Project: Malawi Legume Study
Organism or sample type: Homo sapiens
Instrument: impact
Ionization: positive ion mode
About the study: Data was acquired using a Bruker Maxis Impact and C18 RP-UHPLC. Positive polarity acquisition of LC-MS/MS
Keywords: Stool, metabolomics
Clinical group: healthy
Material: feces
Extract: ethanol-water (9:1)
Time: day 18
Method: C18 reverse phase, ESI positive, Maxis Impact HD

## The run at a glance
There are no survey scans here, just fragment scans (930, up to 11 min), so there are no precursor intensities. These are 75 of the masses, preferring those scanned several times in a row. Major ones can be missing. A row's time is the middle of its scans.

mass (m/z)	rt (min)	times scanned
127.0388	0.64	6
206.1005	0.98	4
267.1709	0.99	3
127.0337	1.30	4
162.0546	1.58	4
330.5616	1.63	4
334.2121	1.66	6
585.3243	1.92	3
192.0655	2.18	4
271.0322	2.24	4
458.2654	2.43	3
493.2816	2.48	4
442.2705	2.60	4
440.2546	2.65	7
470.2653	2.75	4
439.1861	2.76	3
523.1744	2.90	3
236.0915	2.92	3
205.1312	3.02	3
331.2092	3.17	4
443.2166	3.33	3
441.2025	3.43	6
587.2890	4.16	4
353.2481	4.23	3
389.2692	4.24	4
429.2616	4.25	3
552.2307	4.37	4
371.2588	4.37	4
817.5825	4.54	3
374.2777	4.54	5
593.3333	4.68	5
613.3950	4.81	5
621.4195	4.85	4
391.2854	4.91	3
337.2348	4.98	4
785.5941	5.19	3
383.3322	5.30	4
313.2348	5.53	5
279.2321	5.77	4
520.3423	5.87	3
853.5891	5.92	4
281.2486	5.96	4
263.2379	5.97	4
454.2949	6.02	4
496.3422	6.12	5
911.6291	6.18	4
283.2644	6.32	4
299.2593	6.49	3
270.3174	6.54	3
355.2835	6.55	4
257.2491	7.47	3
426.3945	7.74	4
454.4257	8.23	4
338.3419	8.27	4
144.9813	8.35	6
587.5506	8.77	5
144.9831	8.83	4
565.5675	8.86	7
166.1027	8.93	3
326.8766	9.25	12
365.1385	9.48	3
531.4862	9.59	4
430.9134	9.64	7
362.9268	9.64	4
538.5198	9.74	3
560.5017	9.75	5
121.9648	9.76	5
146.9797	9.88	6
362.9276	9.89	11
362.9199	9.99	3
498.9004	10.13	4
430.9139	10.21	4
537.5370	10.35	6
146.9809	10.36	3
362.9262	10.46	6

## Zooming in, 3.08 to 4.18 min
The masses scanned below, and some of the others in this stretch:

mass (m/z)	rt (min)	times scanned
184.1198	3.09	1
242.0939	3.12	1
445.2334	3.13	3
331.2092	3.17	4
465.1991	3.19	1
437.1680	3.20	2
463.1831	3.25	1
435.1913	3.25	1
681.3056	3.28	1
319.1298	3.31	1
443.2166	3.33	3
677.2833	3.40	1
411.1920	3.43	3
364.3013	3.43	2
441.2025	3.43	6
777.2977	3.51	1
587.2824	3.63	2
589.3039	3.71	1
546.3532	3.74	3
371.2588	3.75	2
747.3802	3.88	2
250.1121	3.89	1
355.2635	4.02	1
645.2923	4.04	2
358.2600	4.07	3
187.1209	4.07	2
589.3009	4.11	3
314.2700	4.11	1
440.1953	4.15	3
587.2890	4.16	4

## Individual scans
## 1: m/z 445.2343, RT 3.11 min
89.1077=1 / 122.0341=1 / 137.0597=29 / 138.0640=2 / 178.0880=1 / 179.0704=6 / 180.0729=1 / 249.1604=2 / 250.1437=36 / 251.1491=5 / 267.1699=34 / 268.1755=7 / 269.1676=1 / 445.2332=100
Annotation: [M+H]+ of C24H32N2O6; best candidate, uncertain: JBIR-94, COc1cc(CCC(=O)NCCCCNC(=O)CCc2ccc(O)c(OC)c2)ccc1O. Class: Phenols.
Fragment ions:
- 137.0597 C8H9O2+
- 179.0704 C10H11O3+
- 249.1604 C14H21N2O2+
- 250.1437 C14H20NO3+
- 267.1699 C14H23N2O3+
- 445.2332 precursor
Candidates for C24H32N2O6 [M+H]+, with the chance of each:
- 0.67 JBIR-94, COc1cc(CCC(=O)NCCCCNC(=O)CCc2ccc(O)c(OC)c2)ccc1O
- 0.33 none of these

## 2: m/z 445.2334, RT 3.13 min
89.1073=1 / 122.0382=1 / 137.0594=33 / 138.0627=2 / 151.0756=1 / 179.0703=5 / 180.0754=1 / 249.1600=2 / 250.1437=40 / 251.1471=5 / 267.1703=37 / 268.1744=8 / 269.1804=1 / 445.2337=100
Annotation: [M+H]+ of C24H32N2O6; best candidate, uncertain: JBIR-94, COc1cc(CCC(=O)NCCCCNC(=O)CCc2ccc(O)c(OC)c2)ccc1O. Class: Phenols.
Fragment ions:
- 137.0594 C8H9O2+
- 179.0703 C10H11O3+
- 249.1600 C14H21N2O2+
- 250.1437 C14H20NO3+
- 267.1703 C14H23N2O3+
- 445.2337 precursor
Candidates for C24H32N2O6 [M+H]+, with the chance of each:
- 0.67 JBIR-94, COc1cc(CCC(=O)NCCCCNC(=O)CCc2ccc(O)c(OC)c2)ccc1O
- 0.33 none of these

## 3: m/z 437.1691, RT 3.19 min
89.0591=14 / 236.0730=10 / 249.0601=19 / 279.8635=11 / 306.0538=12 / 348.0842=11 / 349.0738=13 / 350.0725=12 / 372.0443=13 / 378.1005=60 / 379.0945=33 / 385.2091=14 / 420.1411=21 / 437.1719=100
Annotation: Ion formula probably C24H25N2O6+. This scan alone may not settle the call.

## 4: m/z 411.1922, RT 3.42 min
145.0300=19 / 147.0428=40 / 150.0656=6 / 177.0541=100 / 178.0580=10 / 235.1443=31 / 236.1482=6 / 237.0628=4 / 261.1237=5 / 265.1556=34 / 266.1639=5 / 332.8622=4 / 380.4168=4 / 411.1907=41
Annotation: [M+H]+ of C23H26N2O5; best candidate, uncertain: COc1cc(C=CC(=O)NCCCCNC(=O)C=Cc2ccc(O)cc2)ccc1O. Class: Cinnamic acids and derivatives.
Fragment ions:
- 177.0541 C10H9O3+
- 235.1443 C13H19N2O2+
- 261.1237 C14H17N2O3+
- 265.1556 C14H21N2O3+
- 411.1907 precursor
Candidates for C23H26N2O5 [M+H]+, with the chance of each:
- 0.68 COc1cc(C=CC(=O)NCCCCNC(=O)C=Cc2ccc(O)cc2)ccc1O
- 0.04 Coumaroyl feruloylputrescine, COc1cc(C=CC(=O)N(CCCCN)C(=O)C=Cc2ccc(O)cc2)ccc1O
- 0.28 none of these

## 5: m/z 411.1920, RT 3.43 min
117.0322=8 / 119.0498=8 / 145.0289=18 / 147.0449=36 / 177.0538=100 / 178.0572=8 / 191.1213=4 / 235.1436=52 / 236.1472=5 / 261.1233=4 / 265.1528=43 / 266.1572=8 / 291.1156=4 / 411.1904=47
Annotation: [M+H]+ of C23H26N2O5, probably COc1cc(C=CC(=O)NCCCCNC(=O)C=Cc2ccc(O)cc2)ccc1O. Class: Cinnamic acids and derivatives.
Fragment ions:
- 119.0498 C8H7O+
- 145.0289 C9H5O2+
- 147.0449 C9H7O2+ coumaroyl acylium
- 177.0538 C10H9O3+ feruloyl acylium
- 235.1436 C13H19N2O2+
- 261.1233 C14H17N2O3+
- 265.1528 C14H21N2O3+
- 411.1904 precursor
Candidates for C23H26N2O5 [M+H]+, with the chance of each:
- 0.70 COc1cc(C=CC(=O)NCCCCNC(=O)C=Cc2ccc(O)cc2)ccc1O
- 0.04 Coumaroyl feruloylputrescine, COc1cc(C=CC(=O)N(CCCCN)C(=O)C=Cc2ccc(O)cc2)ccc1O
- 0.26 none of these

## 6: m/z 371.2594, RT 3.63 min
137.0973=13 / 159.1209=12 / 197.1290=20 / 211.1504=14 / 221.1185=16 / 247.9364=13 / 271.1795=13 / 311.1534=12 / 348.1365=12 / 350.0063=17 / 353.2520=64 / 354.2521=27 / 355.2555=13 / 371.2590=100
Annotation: Ion formula probably C24H35O3+.

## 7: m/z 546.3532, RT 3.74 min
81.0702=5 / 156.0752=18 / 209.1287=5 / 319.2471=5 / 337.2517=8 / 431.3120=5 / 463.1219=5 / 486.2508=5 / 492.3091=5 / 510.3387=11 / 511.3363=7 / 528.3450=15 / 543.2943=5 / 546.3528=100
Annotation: Ion formula probably C30H48N3O6+.

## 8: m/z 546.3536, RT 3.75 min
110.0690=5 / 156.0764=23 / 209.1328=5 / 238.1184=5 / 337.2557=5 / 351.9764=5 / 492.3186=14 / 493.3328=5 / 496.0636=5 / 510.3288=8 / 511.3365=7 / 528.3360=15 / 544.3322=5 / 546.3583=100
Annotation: Tentatively His-CA, CC(CCC(=O)NC(Cc1cnc[nH]1)C(=O)O)C1CCC2C3C(O)CC4CC(O)CCC4(C)C3CC(O)C12C or a related isomer (C30H47N3O6, [M+H]+).

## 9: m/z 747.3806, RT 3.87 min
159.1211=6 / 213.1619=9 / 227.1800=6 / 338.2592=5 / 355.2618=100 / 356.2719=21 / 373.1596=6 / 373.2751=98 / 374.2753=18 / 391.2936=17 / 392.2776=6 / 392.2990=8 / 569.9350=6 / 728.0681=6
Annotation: Likely formula C36H58O16 ([M+H]+, ion C36H59O16+). Class: Steroids and steroid derivatives.
Fragment ions:
- 227.1800 C17H23+
- 355.2618 C24H35O2+
- 373.1596 C28H21O+
- 373.2751 C24H37O3+

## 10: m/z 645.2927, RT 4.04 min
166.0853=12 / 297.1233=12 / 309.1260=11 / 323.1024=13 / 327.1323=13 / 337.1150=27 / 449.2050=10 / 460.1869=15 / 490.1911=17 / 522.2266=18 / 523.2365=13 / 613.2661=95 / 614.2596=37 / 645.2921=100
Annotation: Ion formula probably C35H41N4O8+.
Fragment ions:
- 297.1233 C17H17N2O3+
- 323.1024 C18H15N2O4+
- 337.1150 C14H17N4O6+
- 460.1869 C26H26N3O5+
- 613.2661 C34H37N4O7+
- 645.2921 precursor
Candidates for C35H40N4O8 [M+H]+, with the chance of each:
- 0.22 C=CC1=C(C)C(Cc2[nH]c(C3c4[nH]c(Cc5[nH]c(C=O)c(C)c5CCO)c(C)c4C(=O)C3C(=O)OC)c(CCC(=O)O)c2C)NC1=O
- 0.04 C=CC1=C(C)C(CC2=NC(=C3c4[nH]c(Cc5[nH]c(C=O)c(C)c5CCO)c(C)c4C(=O)C3C(=O)OC)C(CCC(=O)O)C2C)NC1=O
- 0.74 none of these

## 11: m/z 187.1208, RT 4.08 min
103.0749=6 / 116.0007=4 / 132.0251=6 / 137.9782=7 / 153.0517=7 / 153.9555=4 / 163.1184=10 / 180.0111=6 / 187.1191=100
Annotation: The ion is C10H16N2Na+. This ion alone may not settle the call.

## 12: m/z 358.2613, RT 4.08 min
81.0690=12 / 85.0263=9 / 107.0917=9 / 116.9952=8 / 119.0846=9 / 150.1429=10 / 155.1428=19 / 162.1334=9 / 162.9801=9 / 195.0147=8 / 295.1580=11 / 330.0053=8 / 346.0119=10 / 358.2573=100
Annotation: Ion formula probably C19H36NO5+. This scan alone may not settle the call.

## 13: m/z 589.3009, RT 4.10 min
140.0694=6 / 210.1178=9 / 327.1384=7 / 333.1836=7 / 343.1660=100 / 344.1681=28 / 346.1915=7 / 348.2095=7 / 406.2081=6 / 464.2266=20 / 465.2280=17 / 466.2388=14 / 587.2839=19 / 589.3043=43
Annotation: Ion formula probably C33H41N4O6+. Class: Tetrapyrroles and derivatives.
Fragment ions:
- 327.1384 C23H19O2+
- 343.1660 C19H23N2O4+
- 346.1915 C22H24N3O+
- 348.2095 C22H26N3O+
- 465.2280 C28H33O6+
- 466.2388 C31H32NO3+
- 589.3043 precursor
Candidates for C33H40N4O6 [M+H]+, with the chance of each:
- 0.48 C=CC1=C(C)C(CC2=NC(=Cc3[nH]c(CC4NC(=O)C(C)=C4CC)c(C)c3CCC(=O)O)C(CCC(=O)O)=C2C)NC1=O
- 0.52 none of these

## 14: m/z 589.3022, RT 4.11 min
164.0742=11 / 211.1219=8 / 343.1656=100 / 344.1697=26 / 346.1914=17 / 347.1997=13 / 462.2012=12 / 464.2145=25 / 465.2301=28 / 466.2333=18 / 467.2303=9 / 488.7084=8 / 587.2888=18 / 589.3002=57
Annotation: Likely formula C33H40N4O6 ([M+H]+, ion C33H41N4O6+).
Fragment ions:
- 211.1219 C14H15N2+
- 343.1656 C19H23N2O4+
- 346.1914 C22H24N3O+
- 347.1997 C24H27O2+
- 462.2012 C26H28N3O5+
- 464.2145 C26H30N3O5+
- 466.2333 C26H32N3O5+
- 589.3002 precursor
Candidates for C33H40N4O6 [M+H]+, with the chance of each:
- 0.47 C=CC1=C(C)C(CC2=NC(=Cc3[nH]c(CC4NC(=O)C(C)=C4CC)c(C)c3CCC(=O)O)C(CCC(=O)O)=C2C)NC1=O
- 0.05 C=CC1=C(C)C(=O)NC1CC1=NC(=Cc2[nH]c(CC3NC(=O)C(CC)=C3C)c(C)c2CCC(=O)O)C(CCC(=O)O)=C1C
- 0.48 none of these

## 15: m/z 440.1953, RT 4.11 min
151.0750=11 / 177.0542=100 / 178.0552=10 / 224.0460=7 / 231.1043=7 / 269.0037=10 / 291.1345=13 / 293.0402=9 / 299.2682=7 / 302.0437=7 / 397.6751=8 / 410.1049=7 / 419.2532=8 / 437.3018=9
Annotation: Ion formula probably C21H30NO9+. This scan alone may not settle the call.
Fragment ions:
- 151.0750 C9H11O2+
- 177.0542 C10H9O3+

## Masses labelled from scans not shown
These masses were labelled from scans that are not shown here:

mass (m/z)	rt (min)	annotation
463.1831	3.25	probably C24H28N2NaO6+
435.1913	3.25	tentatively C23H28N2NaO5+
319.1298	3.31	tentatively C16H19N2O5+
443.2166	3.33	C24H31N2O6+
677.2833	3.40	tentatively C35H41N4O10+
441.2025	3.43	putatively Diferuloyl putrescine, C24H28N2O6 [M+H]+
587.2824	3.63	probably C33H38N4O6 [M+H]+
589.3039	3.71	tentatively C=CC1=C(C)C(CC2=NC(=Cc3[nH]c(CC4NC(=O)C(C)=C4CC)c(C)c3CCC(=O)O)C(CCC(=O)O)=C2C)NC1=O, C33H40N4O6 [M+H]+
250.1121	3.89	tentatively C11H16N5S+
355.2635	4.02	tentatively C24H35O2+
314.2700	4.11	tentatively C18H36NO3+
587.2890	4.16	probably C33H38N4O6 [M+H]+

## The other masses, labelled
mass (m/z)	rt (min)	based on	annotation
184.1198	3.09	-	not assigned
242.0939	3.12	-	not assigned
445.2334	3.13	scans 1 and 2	tentatively JBIR-94, C24H32N2O6 [M+H]+
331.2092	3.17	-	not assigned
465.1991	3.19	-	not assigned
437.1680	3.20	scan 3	tentatively C24H25N2O6+
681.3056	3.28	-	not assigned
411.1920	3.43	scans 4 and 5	likely COc1cc(C=CC(=O)NCCCCNC(=O)C=Cc2ccc(O)cc2)ccc1O, C23H26N2O5 [M+H]+
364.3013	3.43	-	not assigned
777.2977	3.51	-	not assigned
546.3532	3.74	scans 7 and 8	tentatively His-CA or an isomer, C30H47N3O6 [M+H]+
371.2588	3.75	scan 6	tentatively C24H35O3+
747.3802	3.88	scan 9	probably C36H58O16 [M+H]+
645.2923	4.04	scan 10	tentatively C35H41N4O8+
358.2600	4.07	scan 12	tentatively C19H36NO5+
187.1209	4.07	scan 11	probably C10H16N2Na+
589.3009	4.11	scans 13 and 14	probably C33H40N4O6 [M+H]+
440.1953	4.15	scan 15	tentatively C21H30NO9+